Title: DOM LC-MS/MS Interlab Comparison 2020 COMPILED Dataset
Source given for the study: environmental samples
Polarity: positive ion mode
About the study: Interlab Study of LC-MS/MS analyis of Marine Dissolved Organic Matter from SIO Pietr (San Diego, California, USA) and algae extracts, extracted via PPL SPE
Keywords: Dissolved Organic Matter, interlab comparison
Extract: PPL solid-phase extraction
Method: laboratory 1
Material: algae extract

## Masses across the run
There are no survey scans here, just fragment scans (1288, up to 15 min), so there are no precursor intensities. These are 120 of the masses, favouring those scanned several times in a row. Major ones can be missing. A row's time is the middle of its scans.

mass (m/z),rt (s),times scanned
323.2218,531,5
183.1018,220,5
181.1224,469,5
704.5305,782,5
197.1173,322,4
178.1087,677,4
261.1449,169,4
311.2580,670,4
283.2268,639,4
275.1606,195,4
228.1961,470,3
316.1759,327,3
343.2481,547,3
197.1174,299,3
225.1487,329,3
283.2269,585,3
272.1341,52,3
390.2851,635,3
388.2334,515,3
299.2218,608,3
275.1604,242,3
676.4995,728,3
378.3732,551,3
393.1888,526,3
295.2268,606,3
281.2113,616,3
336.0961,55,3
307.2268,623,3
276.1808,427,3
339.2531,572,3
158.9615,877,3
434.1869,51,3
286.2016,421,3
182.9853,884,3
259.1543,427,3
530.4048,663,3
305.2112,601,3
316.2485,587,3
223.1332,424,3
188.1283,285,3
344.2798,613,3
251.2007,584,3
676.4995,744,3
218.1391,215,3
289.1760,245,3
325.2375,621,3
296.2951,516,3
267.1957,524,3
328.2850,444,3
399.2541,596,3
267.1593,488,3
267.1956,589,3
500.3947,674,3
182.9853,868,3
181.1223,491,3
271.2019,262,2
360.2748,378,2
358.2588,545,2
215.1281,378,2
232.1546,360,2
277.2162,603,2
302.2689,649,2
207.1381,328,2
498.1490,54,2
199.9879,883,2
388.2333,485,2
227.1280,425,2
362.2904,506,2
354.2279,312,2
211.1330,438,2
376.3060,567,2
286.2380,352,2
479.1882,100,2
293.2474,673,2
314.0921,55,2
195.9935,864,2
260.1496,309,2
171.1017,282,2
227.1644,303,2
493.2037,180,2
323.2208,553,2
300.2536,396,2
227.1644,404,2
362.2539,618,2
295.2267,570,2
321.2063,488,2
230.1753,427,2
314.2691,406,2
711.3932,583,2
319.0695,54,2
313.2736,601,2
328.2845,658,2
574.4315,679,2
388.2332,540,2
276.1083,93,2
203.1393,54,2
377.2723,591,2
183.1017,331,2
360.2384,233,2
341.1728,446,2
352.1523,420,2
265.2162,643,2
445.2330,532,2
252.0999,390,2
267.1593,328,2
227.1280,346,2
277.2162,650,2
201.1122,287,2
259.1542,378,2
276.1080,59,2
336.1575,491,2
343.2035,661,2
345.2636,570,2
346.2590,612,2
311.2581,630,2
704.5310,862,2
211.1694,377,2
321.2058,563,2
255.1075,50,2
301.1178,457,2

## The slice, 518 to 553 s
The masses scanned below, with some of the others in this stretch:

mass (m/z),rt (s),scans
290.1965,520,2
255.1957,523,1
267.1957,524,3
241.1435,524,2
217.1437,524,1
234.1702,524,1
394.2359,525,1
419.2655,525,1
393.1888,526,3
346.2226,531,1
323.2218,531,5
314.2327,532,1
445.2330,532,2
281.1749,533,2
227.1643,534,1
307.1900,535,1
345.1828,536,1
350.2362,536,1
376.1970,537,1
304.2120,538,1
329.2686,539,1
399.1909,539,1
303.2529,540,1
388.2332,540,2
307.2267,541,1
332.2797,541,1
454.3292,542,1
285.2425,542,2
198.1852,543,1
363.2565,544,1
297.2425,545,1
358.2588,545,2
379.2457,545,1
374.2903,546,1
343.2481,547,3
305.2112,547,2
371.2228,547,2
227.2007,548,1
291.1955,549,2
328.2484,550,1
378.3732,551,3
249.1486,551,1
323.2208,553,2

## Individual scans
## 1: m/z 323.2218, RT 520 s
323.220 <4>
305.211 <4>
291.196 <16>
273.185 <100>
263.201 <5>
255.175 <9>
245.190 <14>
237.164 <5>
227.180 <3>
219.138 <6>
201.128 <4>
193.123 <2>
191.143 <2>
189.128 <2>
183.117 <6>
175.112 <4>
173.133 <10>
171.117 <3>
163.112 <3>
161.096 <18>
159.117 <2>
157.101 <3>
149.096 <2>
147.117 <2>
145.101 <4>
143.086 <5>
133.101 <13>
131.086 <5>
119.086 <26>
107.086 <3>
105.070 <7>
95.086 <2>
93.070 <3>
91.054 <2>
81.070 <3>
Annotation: The ion is C19H31O4+. (p = 0.99).
Annotated peaks:
323.220 C19H31O4+ precursor
305.211 C19H29O3+ loss of H2O
291.196 C18H27O3+ loss of CH4O
273.185 C18H25O2+
263.201 C17H27O2+ loss of C2H4O2
255.175 C18H23O+
245.190 C17H25O+ loss of C2H6O3
237.164 C18H21+
219.138 C14H19O2+ loss of C5H12O2
175.112 C12H15O+ loss of C7H16O3
173.133 C13H17+ loss of C6H14O4
161.096 C11H13O+ loss of C8H18O3
145.101 C11H13+ loss of C8H18O4
143.086 C11H11+
133.101 C10H13+ loss of C9H18O4
131.086 C10H11+ loss of C9H20O4
119.086 C9H11+
105.070 C8H9+

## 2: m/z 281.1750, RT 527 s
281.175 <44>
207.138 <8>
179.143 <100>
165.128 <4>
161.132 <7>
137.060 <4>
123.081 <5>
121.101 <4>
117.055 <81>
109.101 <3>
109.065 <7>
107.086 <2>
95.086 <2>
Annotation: The ion is C16H25O4+. (p = 0.97).
Annotated peaks:
281.175 C16H25O4+ precursor
207.138 C13H19O2+ loss of C3H6O2
179.143 C12H19O+ loss of C4H6O3
161.132 C12H17+ loss of C4H8O4
137.060 C8H9O2+ loss of C8H16O2
123.081 C8H11O+ loss of C8H14O3
117.055 C5H9O3+ loss of C11H16O
109.065 C7H9O+ loss of C9H16O3

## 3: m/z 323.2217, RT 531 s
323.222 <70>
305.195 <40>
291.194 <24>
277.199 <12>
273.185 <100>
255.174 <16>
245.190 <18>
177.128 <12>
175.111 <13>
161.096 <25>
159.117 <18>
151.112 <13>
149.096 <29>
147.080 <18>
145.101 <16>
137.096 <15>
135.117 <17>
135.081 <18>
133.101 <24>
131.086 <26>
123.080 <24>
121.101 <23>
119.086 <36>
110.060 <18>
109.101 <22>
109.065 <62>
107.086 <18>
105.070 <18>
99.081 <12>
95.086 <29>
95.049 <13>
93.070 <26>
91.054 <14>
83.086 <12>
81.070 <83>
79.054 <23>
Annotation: The ion is C19H31O4+. (p = 1.00).
Annotated peaks:
323.222 C19H31O4+ precursor
273.185 C18H25O2+
255.174 C18H23O+
245.190 C17H25O+ loss of C2H6O3
177.128 C12H17O+ loss of C7H14O3
175.111 C12H15O+ loss of C7H16O3
161.096 C11H13O+ loss of C8H18O3
159.117 C12H15+ loss of C7H16O4
151.112 C10H15O+ loss of C9H16O3
149.096 C10H13O+ loss of C9H18O3
147.080 C10H11O+ loss of C9H20O3
145.101 C11H13+ loss of C8H18O4
137.096 C9H13O+ loss of C10H18O3
135.117 C10H15+ loss of C9H16O4
135.081 C9H11O+ loss of C10H20O3
133.101 C10H13+ loss of C9H18O4
131.086 C10H11+ loss of C9H20O4
123.080 C8H11O+
119.086 C9H11+
109.101 C8H13+
109.065 C7H9O+
107.086 C8H11+
105.070 C8H9+
99.081 C6H11O+
95.086 C7H11+
95.049 C6H7O+
93.070 C7H9+
91.054 C7H7+
83.086 C6H11+
81.070 C6H9+
79.054 C6H7+

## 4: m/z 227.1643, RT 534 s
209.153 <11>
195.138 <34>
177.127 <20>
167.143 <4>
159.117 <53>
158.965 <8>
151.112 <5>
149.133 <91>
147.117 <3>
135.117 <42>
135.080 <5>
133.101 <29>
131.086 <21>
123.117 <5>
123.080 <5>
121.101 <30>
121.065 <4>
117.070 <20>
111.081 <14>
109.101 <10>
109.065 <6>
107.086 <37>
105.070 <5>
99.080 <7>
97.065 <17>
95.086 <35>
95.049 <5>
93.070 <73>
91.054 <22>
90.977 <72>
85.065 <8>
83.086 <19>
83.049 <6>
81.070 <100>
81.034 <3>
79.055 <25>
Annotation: Likely formula C13H22O3 ([M+H]+, ion C13H23O3+). (p = 0.93).
Annotated peaks:
209.153 C13H21O2+ loss of H2O
195.138 C12H19O2+ loss of CH4O
177.127 C12H17O+
159.117 C12H15+
151.112 C10H15O+ loss of C3H8O2
149.133 C11H17+ loss of C2H6O3
135.117 C10H15+ loss of C3H8O3
133.101 C10H13+
131.086 C10H11+
123.117 C9H15+ loss of C4H8O3
123.080 C8H11O+ loss of C5H12O2
121.065 C8H9O+
117.070 C9H9+
111.081 C7H11O+ loss of C6H12O2
109.101 C8H13+ loss of C5H10O3
109.065 C7H9O+ loss of C6H14O2
107.086 C8H11+ loss of C5H12O3
105.070 C8H9+
99.080 C6H11O+ loss of C7H12O2
97.065 C6H9O+ loss of C7H14O2
95.086 C7H11+ loss of C6H12O3
95.049 C6H7O+ loss of C7H16O2
93.070 C7H9+ loss of C6H14O3
91.054 C7H7+
85.065 C5H9O+ loss of C8H14O2
83.086 C6H11+ loss of C7H12O3
83.049 C5H7O+ loss of C8H16O2
81.070 C6H9+ loss of C7H14O3
79.055 C6H7+ loss of C7H16O3

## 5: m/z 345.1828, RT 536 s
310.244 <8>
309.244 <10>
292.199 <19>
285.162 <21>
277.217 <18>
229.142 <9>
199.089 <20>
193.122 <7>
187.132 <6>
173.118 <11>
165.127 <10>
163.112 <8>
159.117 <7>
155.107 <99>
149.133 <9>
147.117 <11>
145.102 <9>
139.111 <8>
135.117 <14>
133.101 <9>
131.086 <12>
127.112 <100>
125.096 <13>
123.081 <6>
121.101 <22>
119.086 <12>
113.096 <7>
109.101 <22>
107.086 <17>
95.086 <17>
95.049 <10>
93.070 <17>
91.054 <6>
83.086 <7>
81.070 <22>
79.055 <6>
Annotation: Best ion formula, uncertain: C19H30KO3+. This ion alone may not settle the call. (p = 0.86).
Annotated peaks:
285.162 C17H26KO+ loss of C2H4O2
277.217 C18H29O2+ loss of CHKO
199.089 C12H16K+ loss of C7H14O3
193.122 C12H17O2+ loss of C7H13KO
173.118 C9H17O3+ loss of C10H13K
165.127 C11H17O+ loss of C8H13KO2
163.112 C11H15O+ loss of C8H15KO2
159.117 C12H15+ loss of C7H15KO3
155.107 C9H15O2+ loss of C10H15KO
149.133 C11H17+ loss of C8H13KO3
147.117 C11H15+ loss of C8H15KO3
145.102 C11H13+
139.111 C9H15O+
135.117 C10H15+
133.101 C10H13+
131.086 C10H11+
127.112 C8H15O+
125.096 C8H13O+
123.081 C8H11O+
119.086 C9H11+
113.096 C7H13O+
109.101 C8H13+
107.086 C8H11+
95.086 C7H11+
95.049 C6H7O+
93.070 C7H9+
91.054 C7H7+
83.086 C6H11+
81.070 C6H9+
79.055 C6H7+

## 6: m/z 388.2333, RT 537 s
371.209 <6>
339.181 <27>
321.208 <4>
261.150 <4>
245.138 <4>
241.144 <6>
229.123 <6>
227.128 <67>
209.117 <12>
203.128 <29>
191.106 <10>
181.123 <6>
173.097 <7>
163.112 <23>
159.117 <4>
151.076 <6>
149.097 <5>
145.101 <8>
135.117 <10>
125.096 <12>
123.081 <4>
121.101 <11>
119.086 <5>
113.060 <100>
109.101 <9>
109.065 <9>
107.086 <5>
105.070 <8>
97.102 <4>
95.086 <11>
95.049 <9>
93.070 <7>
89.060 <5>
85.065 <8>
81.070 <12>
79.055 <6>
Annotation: Likely formula C19H30O7 ([M+NH4]+, ion C19H34NO7+). (p = 0.98).
Annotated peaks:
339.181 C18H27O6+
245.138 C12H21O5+ loss of C7H13NO2
241.144 C13H21O4+ loss of C6H13NO3
227.128 C12H19O4+ loss of C7H15NO3
209.117 C12H17O3+ loss of C7H17NO4
203.128 C10H19O4+ loss of C9H15NO3
191.106 C12H15O2+
181.123 C11H17O2+
173.097 C12H13O+
163.112 C11H15O+
159.117 C12H15+
151.076 C9H11O2+
149.097 C10H13O+
145.101 C11H13+
135.117 C10H15+
125.096 C8H13O+
123.081 C8H11O+
119.086 C9H11+
113.060 C6H9O2+
109.101 C8H13+
109.065 C7H9O+
107.086 C8H11+
105.070 C8H9+
97.102 C7H13+
95.086 C7H11+
95.049 C6H7O+
93.070 C7H9+
89.060 C4H9O2+
85.065 C5H9O+
81.070 C6H9+
79.055 C6H7+

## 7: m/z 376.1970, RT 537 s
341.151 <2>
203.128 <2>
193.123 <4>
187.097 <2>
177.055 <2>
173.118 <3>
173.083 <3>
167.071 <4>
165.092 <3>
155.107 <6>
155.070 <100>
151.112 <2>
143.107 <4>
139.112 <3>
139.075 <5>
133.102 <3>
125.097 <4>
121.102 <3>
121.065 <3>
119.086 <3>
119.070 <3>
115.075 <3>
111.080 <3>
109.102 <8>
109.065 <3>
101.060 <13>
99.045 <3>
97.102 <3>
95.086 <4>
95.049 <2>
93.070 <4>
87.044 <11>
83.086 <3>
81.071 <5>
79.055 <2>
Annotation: Ranked ion formulas (unconfirmed): C17H30NO8+ 0.86. The first would be C17H26O8 as [M+NH4]+. Under C17H30NO8+: peaks explained: 155.107 C9H15O2+, 155.070 C8H11O3+, 143.107 C8H15O2+, 139.075 C8H11O2+, 125.097 C8H13O+, 109.102 C8H13+, 101.060 C5H9O2+, 95.086 C7H11+, 93.070 C7H9+, 87.044 C4H7O2+, 81.071 C6H9+.

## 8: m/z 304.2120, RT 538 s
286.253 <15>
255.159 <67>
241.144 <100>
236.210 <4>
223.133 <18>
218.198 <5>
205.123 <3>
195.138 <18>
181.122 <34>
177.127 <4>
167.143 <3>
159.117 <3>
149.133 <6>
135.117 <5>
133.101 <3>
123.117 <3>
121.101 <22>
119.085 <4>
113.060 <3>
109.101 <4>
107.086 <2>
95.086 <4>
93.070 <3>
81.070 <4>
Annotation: Likely formula C15H26O5 ([M+NH4]+, ion C15H30NO5+). (p = 0.74).
Annotated peaks:
255.159 C14H23O4+
241.144 C13H21O4+
223.133 C13H19O3+
195.138 C12H19O2+
149.133 C11H17+
135.117 C10H15+
119.085 C9H11+

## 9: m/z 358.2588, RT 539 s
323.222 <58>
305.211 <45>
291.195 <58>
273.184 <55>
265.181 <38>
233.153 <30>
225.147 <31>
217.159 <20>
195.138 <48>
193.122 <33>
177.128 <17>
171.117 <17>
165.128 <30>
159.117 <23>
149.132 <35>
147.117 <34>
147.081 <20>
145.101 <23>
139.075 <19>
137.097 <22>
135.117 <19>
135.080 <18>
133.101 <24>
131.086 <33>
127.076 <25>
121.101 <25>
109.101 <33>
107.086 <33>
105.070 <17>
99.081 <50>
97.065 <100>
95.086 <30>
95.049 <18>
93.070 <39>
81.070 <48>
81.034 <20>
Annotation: Likely formula C19H32O5 ([M+NH4]+, ion C19H36NO5+). (p = 0.99).
Annotated peaks:
323.222 C19H31O4+ loss of H2O + NH3
305.211 C19H29O3+ loss of 2 H2O + NH3
291.195 C18H27O3+
273.184 C18H25O2+
265.181 C16H25O3+
195.138 C12H19O2+ loss of C7H17NO3
193.122 C12H17O2+
177.128 C12H17O+
171.117 C13H15+
165.128 C11H17O+ loss of C8H19NO4
159.117 C12H15+
149.132 C11H17+
147.117 C11H15+
147.081 C10H11O+
145.101 C11H13+
139.075 C8H11O2+
137.097 C9H13O+
135.117 C10H15+
135.080 C9H11O+
133.101 C10H13+
131.086 C10H11+
127.076 C7H11O2+
109.101 C8H13+
107.086 C8H11+
105.070 C8H9+
99.081 C6H11O+
97.065 C6H9O+
95.086 C7H11+
95.049 C6H7O+
93.070 C7H9+
81.070 C6H9+
81.034 C5H5O+

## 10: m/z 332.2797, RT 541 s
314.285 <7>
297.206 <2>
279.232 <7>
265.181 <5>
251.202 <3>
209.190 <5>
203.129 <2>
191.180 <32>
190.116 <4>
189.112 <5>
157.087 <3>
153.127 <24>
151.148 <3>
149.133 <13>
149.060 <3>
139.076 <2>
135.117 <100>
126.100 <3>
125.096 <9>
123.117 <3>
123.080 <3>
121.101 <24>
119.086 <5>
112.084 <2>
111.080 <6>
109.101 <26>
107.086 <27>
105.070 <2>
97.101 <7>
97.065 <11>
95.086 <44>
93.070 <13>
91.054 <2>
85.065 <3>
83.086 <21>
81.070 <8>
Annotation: Likely formula C18H34O4 ([M+NH4]+, ion C18H38NO4+). (p = 0.88).
Structure candidates for C18H34O4 [M+NH4]+, most likely first:
CC(C)CC(C)(C#CC(C)(CC(C)C)OCCO)OCCO, p=29%
other, p=71%
Annotated peaks:
279.232 C18H31O2+ loss of 2 H2O + NH3
189.112 C9H17O4+ loss of C9H21N
153.127 C10H17O+
149.133 C11H17+
135.117 C10H15+
125.096 C8H13O+
119.086 C9H11+
111.080 C7H11O+
109.101 C8H13+
107.086 C8H11+
97.101 C7H13+
97.065 C6H9O+
95.086 C7H11+
93.070 C7H9+
83.086 C6H11+
81.070 C6H9+

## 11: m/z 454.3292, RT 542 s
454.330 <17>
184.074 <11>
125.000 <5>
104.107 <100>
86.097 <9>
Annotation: Probably LPC O-14:0, C22H48NO6P, as [M+H]+. (p = 0.80).
Annotated peaks:
454.330 C22H49NO6P+ precursor
184.074 C5H15NO4P+
125.000 C2H6O4P+
104.107 C5H14NO+
86.097 C5H12N+

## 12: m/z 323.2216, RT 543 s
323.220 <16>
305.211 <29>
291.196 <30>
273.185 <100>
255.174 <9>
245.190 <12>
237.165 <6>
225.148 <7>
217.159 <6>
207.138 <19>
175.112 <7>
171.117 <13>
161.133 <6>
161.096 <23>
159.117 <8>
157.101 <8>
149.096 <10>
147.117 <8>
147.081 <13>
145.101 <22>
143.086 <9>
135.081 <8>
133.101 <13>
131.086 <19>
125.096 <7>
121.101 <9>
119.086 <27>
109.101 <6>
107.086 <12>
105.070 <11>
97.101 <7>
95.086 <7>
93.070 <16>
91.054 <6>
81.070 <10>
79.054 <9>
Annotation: The ion is C19H31O4+. (p = 1.00).
Annotated peaks:
323.220 C19H31O4+ precursor
305.211 C19H29O3+ loss of H2O
291.196 C18H27O3+ loss of CH4O
273.185 C18H25O2+
255.174 C18H23O+
245.190 C17H25O+ loss of C2H6O3
237.165 C18H21+
225.148 C13H21O3+ loss of C6H10O
217.159 C15H21O+ loss of C4H10O3
207.138 C13H19O2+ loss of C6H12O2
175.112 C12H15O+ loss of C7H16O3
171.117 C13H15+
161.133 C12H17+ loss of C7H14O4
161.096 C11H13O+ loss of C8H18O3
159.117 C12H15+ loss of C7H16O4
157.101 C12H13+
149.096 C10H13O+ loss of C9H18O3
147.117 C11H15+ loss of C8H16O4
147.081 C10H11O+ loss of C9H20O3
145.101 C11H13+ loss of C8H18O4
143.086 C11H11+
135.081 C9H11O+ loss of C10H20O3
133.101 C10H13+ loss of C9H18O4
131.086 C10H11+ loss of C9H20O4
125.096 C8H13O+ loss of C11H18O3
119.086 C9H11+
109.101 C8H13+
107.086 C8H11+
105.070 C8H9+
97.101 C7H13+
95.086 C7H11+
93.070 C7H9+
91.054 C7H7+
81.070 C6H9+
79.054 C6H7+

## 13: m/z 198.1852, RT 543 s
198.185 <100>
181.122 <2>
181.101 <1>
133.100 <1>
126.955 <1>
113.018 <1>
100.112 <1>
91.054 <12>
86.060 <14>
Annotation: Tentatively the lipid FA 11:1 amide of methylamine (C12H23NO, [M+H]+). (p = 0.51).
Annotated peaks:
198.185 C12H24NO+ precursor
100.112 C6H14N+ loss of C6H10O
91.054 C7H7+
86.060 C4H8NO+ loss of C8H16

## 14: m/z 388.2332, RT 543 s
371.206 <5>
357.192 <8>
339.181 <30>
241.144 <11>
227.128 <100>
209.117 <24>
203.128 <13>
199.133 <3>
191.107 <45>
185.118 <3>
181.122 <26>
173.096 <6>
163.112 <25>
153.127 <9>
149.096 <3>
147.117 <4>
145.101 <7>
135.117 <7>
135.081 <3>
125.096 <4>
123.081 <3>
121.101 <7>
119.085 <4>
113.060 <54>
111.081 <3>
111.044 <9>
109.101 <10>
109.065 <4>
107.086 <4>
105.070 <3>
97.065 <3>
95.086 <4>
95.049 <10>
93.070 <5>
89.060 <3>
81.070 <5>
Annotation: Likely formula C19H30O7 ([M+NH4]+, ion C19H34NO7+). (p = 0.98).
Annotated peaks:
371.206 C19H31O7+ loss of NH3
357.192 C18H29O7+ loss of CH5N
339.181 C18H27O6+
241.144 C13H21O4+ loss of C6H13NO3
227.128 C12H19O4+ loss of C7H15NO3
209.117 C12H17O3+ loss of C7H17NO4
203.128 C10H19O4+ loss of C9H15NO3
191.107 C12H15O2+
181.122 C11H17O2+
173.096 C12H13O+
163.112 C11H15O+
153.127 C10H17O+
145.101 C11H13+
135.117 C10H15+
125.096 C8H13O+
113.060 C6H9O2+
111.044 C6H7O2+
109.101 C8H13+
109.065 C7H9O+
95.049 C6H7O+
93.070 C7H9+
81.070 C6H9+

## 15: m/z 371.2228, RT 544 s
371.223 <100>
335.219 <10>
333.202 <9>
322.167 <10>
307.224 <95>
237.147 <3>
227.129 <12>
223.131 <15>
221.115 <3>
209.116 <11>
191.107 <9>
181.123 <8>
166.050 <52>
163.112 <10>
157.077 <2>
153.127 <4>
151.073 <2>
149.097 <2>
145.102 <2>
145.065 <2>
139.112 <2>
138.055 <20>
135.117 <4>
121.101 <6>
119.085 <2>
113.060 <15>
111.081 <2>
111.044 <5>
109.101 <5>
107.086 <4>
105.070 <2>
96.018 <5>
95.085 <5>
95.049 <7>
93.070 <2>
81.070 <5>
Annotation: By mass alone: 163.112 C11H15O+, 138.055 C7H8NO2+, 113.060 C6H9O2+, 111.044 C6H7O2+, 109.101 C8H13+, 95.085 C7H11+, 95.049 C6H7O+, 81.070 C6H9+.

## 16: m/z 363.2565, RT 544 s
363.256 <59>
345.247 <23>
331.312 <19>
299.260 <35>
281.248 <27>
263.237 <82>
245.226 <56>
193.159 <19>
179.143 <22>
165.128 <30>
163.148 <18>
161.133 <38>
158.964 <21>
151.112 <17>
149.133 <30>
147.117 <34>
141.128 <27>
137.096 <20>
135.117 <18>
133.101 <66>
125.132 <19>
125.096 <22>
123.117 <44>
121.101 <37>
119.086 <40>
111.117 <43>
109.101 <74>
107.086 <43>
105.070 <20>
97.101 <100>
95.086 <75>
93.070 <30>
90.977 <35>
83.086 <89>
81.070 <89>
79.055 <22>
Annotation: Ranked ion formulas (unconfirmed): C19H39O4S+ 0.67; C22H36ClN2+ 0.10. The first would be C19H38O4S as [M+H]+. Under C19H39O4S+: fragments: 345.247 C19H37O3S+, 281.248 C18H33O2+, 263.237 C18H31O+, 245.226 C18H29+, 193.159 C13H21O+, 179.143 C12H19O+, 165.128 C11H17O+, 163.148 C12H19+, 161.133 C12H17+, 151.112 C10H15O+, 149.133 C11H17+, 147.117 C11H15+, 141.128 C9H17O+, 137.096 C9H13O+, 135.117 C10H15+, 133.101 C10H13+, 125.132 C9H17+, 125.096 C8H13O+, 123.117 C9H15+, 119.086 C9H11+, 111.117 C8H15+, 109.101 C8H13+, 107.086 C8H11+, 105.070 C8H9+, 97.101 C7H13+, 95.086 C7H11+, 93.070 C7H9+, 83.086 C6H11+, 81.070 C6H9+, 79.055 C6H7+. Neutral losses: H2O to 345.247.

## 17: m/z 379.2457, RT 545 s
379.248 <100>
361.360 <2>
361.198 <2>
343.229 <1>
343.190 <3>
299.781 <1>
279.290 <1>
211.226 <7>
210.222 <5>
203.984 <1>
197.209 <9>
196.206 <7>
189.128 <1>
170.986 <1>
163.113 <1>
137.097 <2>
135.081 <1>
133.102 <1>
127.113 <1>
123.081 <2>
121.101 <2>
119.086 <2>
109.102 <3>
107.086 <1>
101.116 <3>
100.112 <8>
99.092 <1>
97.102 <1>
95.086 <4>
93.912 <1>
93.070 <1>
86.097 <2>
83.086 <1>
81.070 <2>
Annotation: By mass alone: 137.097 C9H13O+, 135.081 C9H11O+, 133.102 C10H13+, 123.081 C8H11O+, 119.086 C9H11+, 109.102 C8H13+, 107.086 C8H11+, 100.112 C6H14N+, 99.092 C5H11N2+, 97.102 C7H13+, 95.086 C7H11+, 93.070 C7H9+, 86.097 C5H12N+, 83.086 C6H11+, 81.070 C6H9+.

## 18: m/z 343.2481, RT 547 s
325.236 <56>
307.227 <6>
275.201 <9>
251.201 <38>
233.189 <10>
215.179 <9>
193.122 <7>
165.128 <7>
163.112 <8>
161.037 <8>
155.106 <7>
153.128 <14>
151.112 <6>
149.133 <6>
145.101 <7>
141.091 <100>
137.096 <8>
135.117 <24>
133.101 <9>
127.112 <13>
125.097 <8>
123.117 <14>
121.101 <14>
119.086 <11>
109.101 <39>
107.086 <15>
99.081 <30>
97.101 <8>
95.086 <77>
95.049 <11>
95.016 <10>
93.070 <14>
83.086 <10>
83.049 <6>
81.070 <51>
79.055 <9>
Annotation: Likely formula C19H34O5 ([M+H]+, ion C19H35O5+). (p = 0.84).
Annotated peaks:
307.227 C19H31O3+ loss of 2 H2O
275.201 C18H27O2+
251.201 C16H27O2+ loss of C3H8O3
233.189 C16H25O+
215.179 C16H23+
165.128 C11H17O+ loss of C8H18O4
163.112 C11H15O+
155.106 C9H15O2+ loss of C10H20O3
153.128 C10H17O+ loss of C9H18O4
151.112 C10H15O+ loss of C9H20O4
149.133 C11H17+ loss of C8H18O5
145.101 C11H13+
141.091 C8H13O2+
137.096 C9H13O+
135.117 C10H15+
133.101 C10H13+
127.112 C8H15O+
125.097 C8H13O+
123.117 C9H15+
119.086 C9H11+
109.101 C8H13+
107.086 C8H11+
99.081 C6H11O+
97.101 C7H13+
95.086 C7H11+
95.049 C6H7O+
93.070 C7H9+
83.086 C6H11+
83.049 C5H7O+
81.070 C6H9+
79.055 C6H7+

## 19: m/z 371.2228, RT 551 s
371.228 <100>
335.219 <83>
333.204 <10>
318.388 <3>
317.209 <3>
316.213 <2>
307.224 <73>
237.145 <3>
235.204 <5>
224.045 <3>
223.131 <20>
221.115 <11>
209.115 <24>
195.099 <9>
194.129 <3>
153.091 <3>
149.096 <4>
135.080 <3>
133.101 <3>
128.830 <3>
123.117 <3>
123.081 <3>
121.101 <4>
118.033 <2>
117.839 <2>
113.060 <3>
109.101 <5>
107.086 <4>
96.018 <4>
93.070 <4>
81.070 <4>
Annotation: By mass alone: 109.101 C8H13+, 107.086 C8H11+, 81.070 C6H9+.

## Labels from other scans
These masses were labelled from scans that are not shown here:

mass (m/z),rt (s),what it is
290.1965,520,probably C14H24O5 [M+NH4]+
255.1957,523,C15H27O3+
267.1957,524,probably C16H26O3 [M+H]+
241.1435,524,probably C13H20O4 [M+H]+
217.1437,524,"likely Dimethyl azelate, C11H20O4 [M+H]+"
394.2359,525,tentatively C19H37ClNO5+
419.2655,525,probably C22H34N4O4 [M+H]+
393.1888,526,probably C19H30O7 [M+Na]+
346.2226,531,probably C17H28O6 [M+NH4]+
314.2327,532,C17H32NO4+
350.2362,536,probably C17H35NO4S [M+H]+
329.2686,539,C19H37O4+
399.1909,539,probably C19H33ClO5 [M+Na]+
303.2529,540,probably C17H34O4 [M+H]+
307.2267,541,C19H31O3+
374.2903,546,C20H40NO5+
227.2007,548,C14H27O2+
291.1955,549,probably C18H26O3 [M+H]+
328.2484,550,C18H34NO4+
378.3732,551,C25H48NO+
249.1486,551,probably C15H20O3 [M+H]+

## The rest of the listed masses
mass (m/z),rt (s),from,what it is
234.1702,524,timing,probably [M+NH4]+ of the molecule that gives 217.1437 (likely Dimethyl azelate)
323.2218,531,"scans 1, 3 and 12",C19H31O4+
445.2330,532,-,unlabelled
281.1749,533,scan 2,C16H25O4+
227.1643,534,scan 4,probably C13H22O3 [M+H]+
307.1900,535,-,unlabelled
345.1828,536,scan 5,tentatively C19H30KO3+
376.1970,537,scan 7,unlabelled
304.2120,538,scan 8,probably C15H26O5 [M+NH4]+
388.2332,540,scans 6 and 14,probably C19H30O7 [M+NH4]+
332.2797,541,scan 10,probably C18H34O4 [M+NH4]+
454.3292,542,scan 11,"likely LPC O-14:0, C22H48NO6P [M+H]+"
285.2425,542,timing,probably [M+H-H2O]+ of the molecule that gives 303.2529 (C17H34O4)
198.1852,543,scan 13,"tentatively FA 11:1 amide of methylamine, C12H23NO [M+H]+"
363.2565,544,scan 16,unlabelled
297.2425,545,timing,probably [M+H-H2O]+ of the molecule that gives 332.2797 (C18H34O4)
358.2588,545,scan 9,probably C19H32O5 [M+NH4]+
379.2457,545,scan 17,unlabelled
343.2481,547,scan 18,probably C19H34O5 [M+H]+
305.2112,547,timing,probably [M+H-2H2O]+ of the molecule that gives 358.2588 (C19H32O5)
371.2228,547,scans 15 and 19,unlabelled
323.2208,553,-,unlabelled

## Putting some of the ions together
- At 524 s, 2 masses probably come from one molecule, likely Dimethyl azelate (C11H20O4): 217.1437 [M+H]+ and 234.1702 [M+NH4]+.
- At 540 s, 2 masses probably come from one molecule, C17H34O4: 303.2529 [M+H]+ and 285.2425 [M+H-H2O]+.
- At 541 s, 2 masses probably come from one molecule, C18H34O4: 332.2797 [M+NH4]+ and 297.2425 [M+H-H2O]+.
- At 545 s, 2 masses probably come from one molecule, C19H32O5: 358.2588 [M+NH4]+ and 305.2112 [M+H-2H2O]+.